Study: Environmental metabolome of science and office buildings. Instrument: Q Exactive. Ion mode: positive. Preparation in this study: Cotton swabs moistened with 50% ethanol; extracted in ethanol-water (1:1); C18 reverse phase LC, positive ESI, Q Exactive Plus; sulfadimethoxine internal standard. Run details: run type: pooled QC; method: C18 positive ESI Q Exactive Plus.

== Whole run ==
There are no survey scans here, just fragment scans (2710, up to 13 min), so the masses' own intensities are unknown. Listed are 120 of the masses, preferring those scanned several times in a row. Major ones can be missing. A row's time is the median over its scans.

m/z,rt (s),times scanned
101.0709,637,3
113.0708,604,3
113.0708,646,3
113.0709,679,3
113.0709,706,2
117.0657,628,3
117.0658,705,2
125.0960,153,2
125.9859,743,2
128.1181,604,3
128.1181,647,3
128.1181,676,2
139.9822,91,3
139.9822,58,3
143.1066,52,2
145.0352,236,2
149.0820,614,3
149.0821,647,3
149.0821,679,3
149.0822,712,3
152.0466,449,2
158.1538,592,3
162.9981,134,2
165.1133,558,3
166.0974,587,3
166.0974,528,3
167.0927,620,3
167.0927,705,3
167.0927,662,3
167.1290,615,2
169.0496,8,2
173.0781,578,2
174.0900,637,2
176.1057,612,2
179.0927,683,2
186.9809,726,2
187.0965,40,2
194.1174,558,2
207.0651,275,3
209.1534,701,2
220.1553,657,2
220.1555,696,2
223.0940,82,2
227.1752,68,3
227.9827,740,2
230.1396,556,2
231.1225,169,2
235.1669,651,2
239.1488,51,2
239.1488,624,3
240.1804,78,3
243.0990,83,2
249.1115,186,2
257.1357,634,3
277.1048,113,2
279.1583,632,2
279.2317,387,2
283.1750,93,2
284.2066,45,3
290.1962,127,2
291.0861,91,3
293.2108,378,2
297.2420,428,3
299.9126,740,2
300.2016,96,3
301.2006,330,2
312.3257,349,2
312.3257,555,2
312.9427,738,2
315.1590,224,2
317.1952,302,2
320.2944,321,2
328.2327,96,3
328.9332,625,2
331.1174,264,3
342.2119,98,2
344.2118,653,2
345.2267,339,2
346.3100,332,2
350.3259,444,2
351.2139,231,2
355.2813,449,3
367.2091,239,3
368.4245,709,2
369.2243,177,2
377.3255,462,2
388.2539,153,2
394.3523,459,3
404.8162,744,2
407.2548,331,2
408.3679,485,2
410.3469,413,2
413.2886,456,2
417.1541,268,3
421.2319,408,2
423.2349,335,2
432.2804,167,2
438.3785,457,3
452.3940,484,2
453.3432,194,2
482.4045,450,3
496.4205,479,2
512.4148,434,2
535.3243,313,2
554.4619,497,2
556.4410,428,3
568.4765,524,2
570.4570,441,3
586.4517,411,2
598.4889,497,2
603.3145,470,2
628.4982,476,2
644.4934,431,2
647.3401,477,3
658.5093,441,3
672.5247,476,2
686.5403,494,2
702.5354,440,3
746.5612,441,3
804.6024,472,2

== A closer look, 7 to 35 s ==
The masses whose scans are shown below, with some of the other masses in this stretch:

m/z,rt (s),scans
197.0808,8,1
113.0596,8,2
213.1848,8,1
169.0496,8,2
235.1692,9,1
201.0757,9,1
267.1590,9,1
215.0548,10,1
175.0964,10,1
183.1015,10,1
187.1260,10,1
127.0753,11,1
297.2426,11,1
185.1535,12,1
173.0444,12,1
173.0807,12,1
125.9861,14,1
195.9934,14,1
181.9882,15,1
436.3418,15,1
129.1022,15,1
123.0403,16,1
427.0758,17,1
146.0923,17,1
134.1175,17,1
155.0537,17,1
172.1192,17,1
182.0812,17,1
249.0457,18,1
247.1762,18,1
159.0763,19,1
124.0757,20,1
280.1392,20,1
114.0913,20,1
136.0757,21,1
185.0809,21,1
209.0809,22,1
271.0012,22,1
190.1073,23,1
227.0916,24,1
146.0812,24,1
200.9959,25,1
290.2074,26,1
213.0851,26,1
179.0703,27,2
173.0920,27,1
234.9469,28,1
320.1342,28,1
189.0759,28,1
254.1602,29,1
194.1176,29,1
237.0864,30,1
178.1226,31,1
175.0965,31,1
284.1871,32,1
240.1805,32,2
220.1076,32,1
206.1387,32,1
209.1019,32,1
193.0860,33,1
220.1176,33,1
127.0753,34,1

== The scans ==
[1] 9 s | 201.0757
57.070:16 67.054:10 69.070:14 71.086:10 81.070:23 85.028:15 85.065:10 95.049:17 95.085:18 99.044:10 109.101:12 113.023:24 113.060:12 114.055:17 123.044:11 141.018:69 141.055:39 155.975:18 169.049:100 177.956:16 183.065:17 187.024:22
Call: Ion formula C9H13O5+; adduct and structure open. Estimated probability 0.96.
Annotated peaks:
- 57.070 C4H9+
- 67.054 C5H7+
- 69.070 C5H9+
- 71.086 C5H11+
- 81.070 C6H9+
- 85.028 C4H5O2+
- 85.065 C5H9O+
- 95.049 C6H7O+
- 95.085 C7H11+
- 99.044 C5H7O2+
- 113.023 C5H5O3+ (loss of C4H8O2)
- 113.060 C6H9O2+ (loss of C3H4O3)
- 123.044 C7H7O2+ (loss of C2H6O3)
- 141.018 C6H5O4+ (loss of C3H8O)
- 141.055 C7H9O3+ (loss of C2H4O2)
- 169.049 C8H9O4+ (loss of CH4O)
- 183.065 C9H11O4+ (loss of H2O)

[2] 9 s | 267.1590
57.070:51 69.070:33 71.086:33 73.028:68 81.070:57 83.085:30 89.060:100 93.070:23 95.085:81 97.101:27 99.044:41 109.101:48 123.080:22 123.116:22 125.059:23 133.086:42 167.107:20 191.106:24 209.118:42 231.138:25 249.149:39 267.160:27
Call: Ion formula C15H23O4+; adduct and structure open. Estimated probability 0.99.
Annotated peaks:
- 57.070 C4H9+
- 69.070 C5H9+
- 71.086 C5H11+
- 73.028 C3H5O2+
- 81.070 C6H9+
- 83.085 C6H11+
- 93.070 C7H9+
- 95.085 C7H11+
- 97.101 C7H13+
- 99.044 C5H7O2+
- 109.101 C8H13+
- 123.080 C8H11O+
- 123.116 C9H15+
- 125.059 C7H9O2+
- 167.107 C10H15O2+
- 191.106 C12H15O2+ (loss of C3H8O2)
- 209.118 C12H17O3+ (loss of C3H6O)
- 231.138 C15H19O2+ (loss of 2 H2O)
- 249.149 C15H21O3+ (loss of H2O)
- 267.160 precursor

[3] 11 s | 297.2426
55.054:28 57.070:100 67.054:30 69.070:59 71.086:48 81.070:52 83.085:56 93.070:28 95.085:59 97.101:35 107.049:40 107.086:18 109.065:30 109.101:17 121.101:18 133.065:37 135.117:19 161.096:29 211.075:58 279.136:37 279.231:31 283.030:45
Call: Ion formula C18H33O3+; adduct and structure open. Estimated probability 1.00.
Annotated peaks:
- 55.054 C4H7+
- 57.070 C4H9+
- 67.054 C5H7+
- 69.070 C5H9+
- 71.086 C5H11+
- 81.070 C6H9+
- 83.085 C6H11+
- 93.070 C7H9+
- 95.085 C7H11+
- 97.101 C7H13+
- 107.049 C7H7O+
- 107.086 C8H11+
- 109.065 C7H9O+
- 109.101 C8H13+
- 121.101 C9H13+
- 133.065 C9H9O+
- 135.117 C10H15+
- 161.096 C11H13O+
- 279.231 C18H31O2+ (loss of H2O)

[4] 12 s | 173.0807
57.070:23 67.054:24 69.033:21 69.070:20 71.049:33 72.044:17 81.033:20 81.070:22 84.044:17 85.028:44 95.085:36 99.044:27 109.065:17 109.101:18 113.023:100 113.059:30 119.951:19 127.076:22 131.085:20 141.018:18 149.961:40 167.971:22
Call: Likely formula C8H12O4 ([M+H]+, ion C8H13O4+). Estimated probability 0.91.
Annotated peaks:
- 57.070 C4H9+
- 67.054 C5H7+
- 69.033 C4H5O+
- 69.070 C5H9+
- 71.049 C4H7O+
- 81.033 C5H5O+ (loss of C3H8O3)
- 81.070 C6H9+ (loss of C2H4O4)
- 85.028 C4H5O2+ (loss of C4H8O2)
- 95.085 C7H11+ (loss of CH2O4)
- 99.044 C5H7O2+ (loss of C3H6O2)
- 109.065 C7H9O+ (loss of CH2O2 + H2O)
- 113.023 C5H5O3+ (loss of C3H8O)
- 113.059 C6H9O2+ (loss of C2H4O2)
- 127.076 C7H11O2+ (loss of CH2O2)

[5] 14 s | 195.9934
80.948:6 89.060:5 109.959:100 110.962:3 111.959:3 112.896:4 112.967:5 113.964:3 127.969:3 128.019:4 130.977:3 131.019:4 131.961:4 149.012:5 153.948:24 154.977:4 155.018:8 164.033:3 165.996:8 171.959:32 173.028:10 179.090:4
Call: Probably not a sample metabolite as such: iron adduct ion, FeC6H8N2O2+. A better scan would help confirm this. Estimated probability 0.92.

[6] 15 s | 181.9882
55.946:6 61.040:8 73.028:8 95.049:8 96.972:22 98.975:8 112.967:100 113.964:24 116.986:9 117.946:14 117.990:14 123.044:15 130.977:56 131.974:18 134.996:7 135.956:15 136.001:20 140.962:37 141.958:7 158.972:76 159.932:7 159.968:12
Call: Reads as inorganic or metal-containing ion. A better scan would help confirm this. Estimated probability 0.78.

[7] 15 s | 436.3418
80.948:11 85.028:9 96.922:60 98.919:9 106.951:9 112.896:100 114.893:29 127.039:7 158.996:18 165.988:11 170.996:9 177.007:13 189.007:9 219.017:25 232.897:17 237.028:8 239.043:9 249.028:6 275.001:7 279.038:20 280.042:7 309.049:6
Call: Tentative composition C26H46NO4+. A better scan would help confirm this. Some main peaks are unassigned, so the spectrum may be mixed.

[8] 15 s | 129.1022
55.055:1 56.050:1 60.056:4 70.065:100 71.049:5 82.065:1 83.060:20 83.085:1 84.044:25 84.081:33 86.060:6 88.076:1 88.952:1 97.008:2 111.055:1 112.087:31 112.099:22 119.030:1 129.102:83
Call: Ion formula C6H13N2O+; adduct and structure open. Estimated probability 1.00.
Annotated peaks:
- 70.065 C4H8N+ (loss of C2H5NO)
- 71.049 C4H7O+ (loss of C2H6N2)
- 83.060 C4H7N2+ (loss of C2H6O)
- 84.044 C4H6NO+ (loss of C2H7N)
- 84.081 C5H10N+ (loss of CH3NO)
- 86.060 C4H8NO+ (loss of C2H5N)
- 129.102 precursor

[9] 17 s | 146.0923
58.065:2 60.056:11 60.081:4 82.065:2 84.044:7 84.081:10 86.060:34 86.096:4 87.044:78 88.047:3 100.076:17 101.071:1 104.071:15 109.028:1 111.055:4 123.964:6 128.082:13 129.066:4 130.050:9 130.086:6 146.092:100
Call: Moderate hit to 4-guanidinobutanoic acid, N=C(N)NCCCC(=O)O; C5H11N3O2 as [M+H]+. The formula is firmer than the structure.
Annotated peaks:
- 60.081 C3H10N+ (loss of C2H2N2O2)
- 86.060 C4H8NO+ (loss of CH4N2O)
- 87.044 C4H7O2+ (loss of CH5N3)
- 104.071 C4H10NO2+ (loss of CH2N2)
- 111.055 C5H7N2O+ (loss of H2O + NH3)
- 128.082 C5H10N3O+ (loss of H2O)
- 129.066 C5H9N2O2+ (loss of NH3)
- 146.092 precursor

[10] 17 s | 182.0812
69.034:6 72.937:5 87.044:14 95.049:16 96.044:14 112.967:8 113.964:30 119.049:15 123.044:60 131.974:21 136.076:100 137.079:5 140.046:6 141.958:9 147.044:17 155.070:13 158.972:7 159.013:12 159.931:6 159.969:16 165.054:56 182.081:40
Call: Formula C9H11NO3, ion [M+H]+. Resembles Tyrosine (OC(=O)C(N)Cc1ccc(O)cc1) but not peak for peak; possibly an isomer. (Organic acids and derivatives / Carboxylic acids and derivatives).
Annotated peaks:
- 95.049 C6H7O+ (loss of C3H5NO2)
- 119.049 C8H7O+ (loss of CH5NO2)
- 123.044 C7H7O2+ (loss of C2H5NO)
- 136.076 C8H10NO+ (loss of CH2O2)
- 147.044 C9H7O2+ (loss of H2O + NH3)
- 165.054 C9H9O3+ (loss of NH3)
- 182.081 precursor

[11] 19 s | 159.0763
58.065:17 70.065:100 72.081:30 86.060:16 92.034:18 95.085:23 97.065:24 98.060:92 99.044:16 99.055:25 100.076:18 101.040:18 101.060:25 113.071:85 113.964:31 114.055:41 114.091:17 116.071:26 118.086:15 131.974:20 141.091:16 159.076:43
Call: Likely formula C6H10N2O3 ([M+H]+, ion C6H11N2O3+). Estimated probability 0.85.
Annotated peaks:
- 58.065 C3H8N+
- 70.065 C4H8N+ (loss of C2H3NO3)
- 72.081 C4H10N+ (loss of C2HNO3)
- 86.060 C4H8NO+ (loss of C2H3NO2)
- 92.034 C2H6NO3+ (loss of C4H5N)
- 98.060 C5H8NO+ (loss of CH3NO2)
- 99.044 C5H7O2+ (loss of CH4N2O)
- 99.055 C4H7N2O+ (loss of C2H4O2)
- 100.076 C5H10NO+ (loss of CHNO2)
- 101.060 C5H9O2+ (loss of CH2N2O)
- 113.071 C5H9N2O+ (loss of CH2O2)
- 114.055 C5H8NO2+ (loss of CH3NO)
- 116.071 C5H10NO2+ (loss of HNCO)
- 159.076 precursor

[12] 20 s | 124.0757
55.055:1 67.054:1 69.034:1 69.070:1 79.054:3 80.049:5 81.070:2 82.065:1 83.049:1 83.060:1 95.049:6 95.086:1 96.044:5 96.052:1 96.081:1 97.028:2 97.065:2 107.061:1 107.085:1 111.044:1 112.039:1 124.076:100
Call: Ion formula C7H10NO+; adduct and structure open. Estimated probability 0.97.
Annotated peaks:
- 55.055 C4H7+ (loss of C3H3NO)
- 67.054 C5H7+ (loss of C2H3NO)
- 69.034 C4H5O+ (loss of C3H5N)
- 69.070 C5H9+ (loss of C2HNO)
- 79.054 C6H7+ (loss of CH3NO)
- 80.049 C5H6N+ (loss of C2H4O)
- 81.070 C6H9+ (loss of HNCO)
- 82.065 C5H8N+ (loss of C2H2O)
- 83.049 C5H7O+ (loss of C2H3N)
- 95.049 C6H7O+ (loss of CH3N)
- 96.044 C5H6NO+ (loss of C2H4)
- 96.081 C6H10N+ (loss of CO)
- 97.065 C6H9O+ (loss of HCN)
- 124.076 precursor

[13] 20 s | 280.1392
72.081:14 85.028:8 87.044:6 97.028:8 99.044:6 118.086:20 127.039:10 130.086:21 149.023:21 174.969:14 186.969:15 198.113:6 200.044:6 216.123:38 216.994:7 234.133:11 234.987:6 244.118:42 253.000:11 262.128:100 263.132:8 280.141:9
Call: Likely formula C11H21NO7 ([M+H]+, ion C11H22NO7+). Estimated probability 0.95. Class: Carboxylic acids and derivatives.
Annotated peaks:
- 72.081 C4H10N+
- 85.028 C4H5O2+
- 87.044 C4H7O2+
- 97.028 C5H5O2+
- 99.044 C5H7O2+
- 118.086 C5H12NO2+
- 127.039 C6H7O3+
- 130.086 C6H12NO2+
- 149.023 C8H5O3+
- 198.113 C10H16NO3+
- 216.123 C10H18NO4+ (loss of CH2O2 + H2O)
- 234.133 C10H20NO5+ (loss of CH2O2)
- 244.118 C11H18NO5+ (loss of 2 H2O)
- 262.128 C11H20NO6+ (loss of H2O)
- 280.141 precursor
Chance of each structure for C11H21NO7 [M+H]+:
- N-(1-Deoxy-1-fructosyl)valine, CC(C)C(NCC1(O)OC(CO)C(O)C1O)C(=O)O (15%)
- CC(C)C(NCC(=O)C(O)C(O)C(O)CO)C(=O)O (8%)
- N-(1-deoxy-fructopyranos-1-yl)-valine betaine, CC(C)C(NCC1(O)OCC(O)C(O)C1O)C(=O)O (7%)
- not listed (70%)

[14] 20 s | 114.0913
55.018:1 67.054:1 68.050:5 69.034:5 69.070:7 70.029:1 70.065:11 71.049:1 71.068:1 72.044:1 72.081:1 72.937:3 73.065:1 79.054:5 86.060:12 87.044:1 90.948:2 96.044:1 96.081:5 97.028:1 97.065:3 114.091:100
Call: Ion formula C6H12NO+; adduct and structure open. Estimated probability 1.00.
Annotated peaks:
- 55.018 C3H3O+ (loss of C3H9N)
- 67.054 C5H7+ (loss of CH5NO)
- 68.050 C4H6N+ (loss of C2H6O)
- 69.034 C4H5O+ (loss of C2H7N)
- 69.070 C5H9+ (loss of CH3NO)
- 70.029 C3H4NO+ (loss of C3H8)
- 70.065 C4H8N+ (loss of C2H4O)
- 71.049 C4H7O+ (loss of C2H5N)
- 72.044 C3H6NO+ (loss of C3H6)
- 72.081 C4H10N+ (loss of C2H2O)
- 73.065 C4H9O+ (loss of C2H3N)
- 79.054 C6H7+ (loss of H2O + NH3)
- 86.060 C4H8NO+ (loss of C2H4)
- 96.081 C6H10N+ (loss of H2O)
- 97.065 C6H9O+ (loss of NH3)
- 114.091 precursor

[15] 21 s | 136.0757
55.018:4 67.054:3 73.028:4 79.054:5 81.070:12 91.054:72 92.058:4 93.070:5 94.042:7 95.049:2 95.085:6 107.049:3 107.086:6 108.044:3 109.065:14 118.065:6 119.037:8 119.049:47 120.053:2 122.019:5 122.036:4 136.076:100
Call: Ion formula C8H10NO+; adduct and structure open. May be an in-source fragment. Estimated probability 1.00.
Annotated peaks:
- 55.018 C3H3O+ (loss of C5H7N)
- 79.054 C6H7+ (loss of C2H3NO)
- 81.070 C6H9+ (loss of C2HNO)
- 91.054 C7H7+ (loss of CH3NO)
- 93.070 C7H9+ (loss of HNCO)
- 94.042 C6H6O+•
- 107.049 C7H7O+ (loss of CH3N)
- 108.044 C6H6NO+ (loss of C2H4)
- 109.065 C7H9O+ (loss of HCN)
- 118.065 C8H8N+ (loss of H2O)
- 119.049 C8H7O+ (loss of NH3)
- 136.076 precursor

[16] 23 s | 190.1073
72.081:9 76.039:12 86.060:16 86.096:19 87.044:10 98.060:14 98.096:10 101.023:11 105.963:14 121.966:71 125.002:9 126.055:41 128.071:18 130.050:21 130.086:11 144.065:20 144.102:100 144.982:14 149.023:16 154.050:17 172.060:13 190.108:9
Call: Ion formula C8H16NO4+; adduct and structure open. Estimated probability 1.00. Class: Carboxylic acids and derivatives.
Annotated peaks:
- 72.081 C4H10N+
- 76.039 C2H6NO2+
- 86.060 C4H8NO+
- 86.096 C5H12N+
- 87.044 C4H7O2+
- 98.060 C5H8NO+ (loss of C3H8O3)
- 98.096 C6H12N+ (loss of C2H4O4)
- 101.023 C4H5O3+ (loss of C4H11NO)
- 126.055 C6H8NO2+
- 128.071 C6H10NO2+ (loss of C2H6O2)
- 130.050 C5H8NO3+ (loss of C3H8O)
- 130.086 C6H12NO2+ (loss of C2H4O2)
- 144.065 C6H10NO3+ (loss of C2H6O)
- 144.102 C7H14NO2+ (loss of CH2O2)
- 190.108 precursor

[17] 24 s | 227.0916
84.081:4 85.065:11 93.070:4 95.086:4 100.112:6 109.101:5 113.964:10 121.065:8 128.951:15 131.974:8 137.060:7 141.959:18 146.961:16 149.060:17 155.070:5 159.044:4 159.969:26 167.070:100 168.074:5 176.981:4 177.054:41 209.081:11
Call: Likely formula C11H14O5 ([M+H]+, ion C11H15O5+). Estimated probability 0.94.
Annotated peaks:
- 85.065 C5H9O+
- 109.101 C8H13+
- 121.065 C8H9O+
- 137.060 C8H9O2+ (loss of C3H6O3)
- 149.060 C9H9O2+ (loss of C2H6O3)
- 155.070 C8H11O3+ (loss of C3H4O2)
- 159.044 C10H7O2+
- 167.070 C9H11O3+ (loss of C2H4O2)
- 177.054 C10H9O3+
- 209.081 C11H13O4+ (loss of H2O)

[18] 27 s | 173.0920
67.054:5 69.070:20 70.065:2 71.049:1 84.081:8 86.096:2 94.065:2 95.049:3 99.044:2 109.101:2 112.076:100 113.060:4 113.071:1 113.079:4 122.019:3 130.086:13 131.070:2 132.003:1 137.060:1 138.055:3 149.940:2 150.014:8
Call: Ion formula C7H13N2O3+; adduct and structure open. Estimated probability 0.99.
Annotated peaks:
- 67.054 C5H7+
- 69.070 C5H9+
- 84.081 C5H10N+ (loss of C2H3NO3)
- 112.076 C6H10NO+ (loss of CH3NO2)
- 113.060 C6H9O2+ (loss of CH4N2O)
- 130.086 C6H12NO2+ (loss of HNCO)

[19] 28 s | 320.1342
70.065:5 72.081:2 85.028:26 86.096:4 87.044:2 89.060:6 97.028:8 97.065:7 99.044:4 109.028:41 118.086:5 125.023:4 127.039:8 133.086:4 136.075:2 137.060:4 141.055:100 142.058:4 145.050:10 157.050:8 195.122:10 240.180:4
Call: Likely formula C13H18O8 ([M+NH4]+, ion C13H22NO8+). Estimated probability 0.96. Class: Organooxygen compounds.
Annotated peaks:
- 85.028 C4H5O2+
- 89.060 C4H9O2+
- 97.028 C5H5O2+
- 97.065 C6H9O+
- 109.028 C6H5O2+
- 127.039 C6H7O3+
- 141.055 C7H9O3+
- 145.050 C6H9O4+
- 157.050 C7H9O4+
- 195.122 C8H19O5+
Chance of each structure for C13H18O8 [M+NH4]+:
- Methoxybenzenediol + O-Hex, COc1cc(O)ccc1OC1OC(CO)C(O)C(O)C1O (26%)
- COc1cc(O)cc(OC2OC(CO)C(O)C(O)C2O)c1 (13%)
- Tachioside, COc1cc(OC2OC(CO)C(O)C(O)C2O)ccc1O (12%)
- COc1ccc(O)c(OC2OC(CO)C(O)C(O)C2O)c1 (7%)
- COc1c(O)cccc1OC1OC(CO)C(O)C(O)C1O (6%)
- not listed (36%)

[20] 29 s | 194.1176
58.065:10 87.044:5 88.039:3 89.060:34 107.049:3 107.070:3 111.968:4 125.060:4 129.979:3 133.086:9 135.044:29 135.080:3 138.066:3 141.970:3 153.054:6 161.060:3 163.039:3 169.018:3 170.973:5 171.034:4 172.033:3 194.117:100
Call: Likely formula C11H15NO2 ([M+H]+, ion C11H16NO2+). Estimated probability 0.90.
Annotated peaks:
- 58.065 C3H8N+
- 87.044 C4H7O2+
- 88.039 C3H6NO2+
- 107.049 C7H7O+ (loss of C4H9NO)
- 125.060 C7H9O2+ (loss of C4H7N)
- 135.044 C8H7O2+ (loss of C3H9N)
- 135.080 C9H11O+ (loss of C2H5NO)
- 194.117 precursor
Chance of each structure for C11H15NO2 [M+H]+:
- CNC(C)Cc1cccc(C(=O)O)c1 (in silico) (11%)
- 4-[2-(methylamino)propyl]benzoic acid, CNC(C)Cc1ccc(C(=O)O)cc1 (5%)
- not listed (84%)

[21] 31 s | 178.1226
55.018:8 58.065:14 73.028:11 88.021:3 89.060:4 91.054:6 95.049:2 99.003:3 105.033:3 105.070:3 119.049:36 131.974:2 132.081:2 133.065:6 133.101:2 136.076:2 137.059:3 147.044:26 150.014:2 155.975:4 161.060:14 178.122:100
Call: Ion formula C11H16NO+; adduct and structure open. Estimated probability 0.94.
Annotated peaks:
- 55.018 C3H3O+
- 58.065 C3H8N+
- 91.054 C7H7+ (loss of C4H9NO)
- 95.049 C6H7O+ (loss of C5H9N)
- 105.033 C7H5O+ (loss of C4H11N)
- 105.070 C8H9+ (loss of C3H7NO)
- 119.049 C8H7O+ (loss of C3H9N)
- 132.081 C9H10N+ (loss of C2H6O)
- 133.065 C9H9O+ (loss of C2H7N)
- 133.101 C10H13+ (loss of CH3NO)
- 136.076 C8H10NO+ (loss of C3H6)
- 178.122 precursor
Chance of each structure for C11H16NO [M]+:
- trimethyl(phenacyl)azanium, C[N+](C)(C)CC(=O)c1ccccc1 (33%)
- not listed (67%)

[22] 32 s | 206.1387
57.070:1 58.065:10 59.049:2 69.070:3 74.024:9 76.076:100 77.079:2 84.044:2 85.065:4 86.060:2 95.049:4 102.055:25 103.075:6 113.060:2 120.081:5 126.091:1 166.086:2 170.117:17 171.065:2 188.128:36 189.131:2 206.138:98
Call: Dexpanthenol, C9H19NO4, [M+H]+, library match (level 2). SMILES C(CCO)NC(=O)C(O)C(C)(C)CO.
Annotated peaks:
- 57.070 C4H9+
- 58.065 C3H8N+
- 59.049 C3H7O+
- 69.070 C5H9+
- 74.024 C2H4NO2+
- 76.076 C3H10NO+
- 84.044 C4H6NO+
- 85.065 C5H9O+
- 86.060 C4H8NO+
- 95.049 C6H7O+
- 102.055 C4H8NO2+
- 103.075 C5H11O2+
- 113.060 C6H9O2+
- 126.091 C7H12NO+
- 170.117 C9H16NO2+ (loss of 2 H2O)
- 188.128 C9H18NO3+ (loss of H2O)
- 206.138 precursor

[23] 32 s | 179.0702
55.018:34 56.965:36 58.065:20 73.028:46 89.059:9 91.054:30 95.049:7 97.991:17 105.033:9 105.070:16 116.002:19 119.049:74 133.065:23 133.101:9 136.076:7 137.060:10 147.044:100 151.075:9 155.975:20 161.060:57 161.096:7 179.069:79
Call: Likely formula C10H10O3 ([M+H]+, ion C10H11O3+). Estimated probability 0.95.
Annotated peaks:
- 55.018 C3H3O+
- 73.028 C3H5O2+
- 91.054 C7H7+ (loss of C3H4O3)
- 95.049 C6H7O+ (loss of C4H4O2)
- 105.033 C7H5O+ (loss of C3H6O2)
- 105.070 C8H9+ (loss of C2H2O3)
- 119.049 C8H7O+ (loss of C2H4O2)
- 133.065 C9H9O+ (loss of CH2O2)
- 137.060 C8H9O2+ (loss of C2H2O)
- 147.044 C9H7O2+ (loss of CH4O)
- 151.075 C9H11O2+ (loss of CO)
- 161.060 C10H9O2+ (loss of H2O)
- 179.069 precursor

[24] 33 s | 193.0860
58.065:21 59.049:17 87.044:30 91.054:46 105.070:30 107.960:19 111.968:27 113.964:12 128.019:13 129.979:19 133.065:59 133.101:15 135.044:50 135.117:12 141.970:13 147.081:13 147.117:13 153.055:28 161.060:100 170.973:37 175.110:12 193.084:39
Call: Ion formula C11H13O3+; adduct and structure open. Estimated probability 1.00.
Annotated peaks:
- 59.049 C3H7O+
- 87.044 C4H7O2+
- 91.054 C7H7+
- 105.070 C8H9+ (loss of C3H4O3)
- 133.065 C9H9O+ (loss of C2H4O2)
- 135.044 C8H7O2+ (loss of C3H6O)
- 147.081 C10H11O+ (loss of CH2O2)
- 153.055 C8H9O3+ (loss of C3H4)
- 161.060 C10H9O2+ (loss of CH4O)
- 193.084 precursor

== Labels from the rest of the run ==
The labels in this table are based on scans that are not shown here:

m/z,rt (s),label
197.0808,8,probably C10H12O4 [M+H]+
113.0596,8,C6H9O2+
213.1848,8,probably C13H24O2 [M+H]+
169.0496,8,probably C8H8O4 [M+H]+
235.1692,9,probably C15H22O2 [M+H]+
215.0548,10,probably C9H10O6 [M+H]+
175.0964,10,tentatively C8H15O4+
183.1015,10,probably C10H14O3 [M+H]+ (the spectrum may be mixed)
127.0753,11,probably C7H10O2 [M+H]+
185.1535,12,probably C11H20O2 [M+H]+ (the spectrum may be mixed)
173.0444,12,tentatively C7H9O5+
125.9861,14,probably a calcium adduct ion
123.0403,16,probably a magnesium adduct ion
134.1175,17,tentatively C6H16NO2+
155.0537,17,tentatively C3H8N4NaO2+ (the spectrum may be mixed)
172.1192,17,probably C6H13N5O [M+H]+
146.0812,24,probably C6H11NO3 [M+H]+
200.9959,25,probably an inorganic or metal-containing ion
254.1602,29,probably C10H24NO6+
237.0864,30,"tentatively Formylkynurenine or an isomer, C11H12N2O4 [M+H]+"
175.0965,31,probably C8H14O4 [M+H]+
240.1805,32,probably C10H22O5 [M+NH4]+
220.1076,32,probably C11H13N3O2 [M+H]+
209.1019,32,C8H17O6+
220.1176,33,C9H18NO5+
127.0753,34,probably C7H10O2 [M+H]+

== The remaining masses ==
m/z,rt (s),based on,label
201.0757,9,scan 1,C9H13O5+
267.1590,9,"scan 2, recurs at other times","C15H23O4+ (perhaps background, or a peak's tail)"
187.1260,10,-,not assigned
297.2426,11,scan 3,C18H33O3+
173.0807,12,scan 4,probably C8H12O4 [M+H]+
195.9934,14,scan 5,probably an iron adduct ion
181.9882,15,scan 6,probably an inorganic or metal-containing ion
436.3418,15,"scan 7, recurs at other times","tentatively C26H46NO4+ (the spectrum may be mixed) (perhaps background, or a peak's tail)"
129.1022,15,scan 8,C6H13N2O+
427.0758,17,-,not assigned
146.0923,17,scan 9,"tentatively 4-guanidinobutanoic acid or an isomer, C5H11N3O2 [M+H]+"
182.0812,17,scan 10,"tentatively Tyrosine or an isomer, C9H11NO3 [M+H]+"
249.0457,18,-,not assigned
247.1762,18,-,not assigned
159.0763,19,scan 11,probably C6H10N2O3 [M+H]+
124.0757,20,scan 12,C7H10NO+
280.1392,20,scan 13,probably C11H21NO7 [M+H]+
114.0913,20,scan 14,C6H12NO+
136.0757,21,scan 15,C8H10NO+
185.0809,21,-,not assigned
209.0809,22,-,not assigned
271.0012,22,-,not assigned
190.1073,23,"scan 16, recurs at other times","C8H16NO4+ (perhaps background, or a peak's tail)"
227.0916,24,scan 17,probably C11H14O5 [M+H]+
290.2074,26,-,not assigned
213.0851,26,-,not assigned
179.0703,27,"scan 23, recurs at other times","probably C10H10O3 [M+H]+ (perhaps background, or a peak's tail)"
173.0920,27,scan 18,C7H13N2O3+
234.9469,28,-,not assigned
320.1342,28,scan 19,probably C13H18O8 [M+NH4]+
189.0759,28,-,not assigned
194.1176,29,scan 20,probably C11H15NO2 [M+H]+
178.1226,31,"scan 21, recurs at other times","C11H16NO+ (perhaps background, or a peak's tail)"
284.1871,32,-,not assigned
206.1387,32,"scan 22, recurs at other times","putatively Dexpanthenol, C9H19NO4 [M+H]+ (perhaps background, or a peak's tail)"
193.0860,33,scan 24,C11H13O3+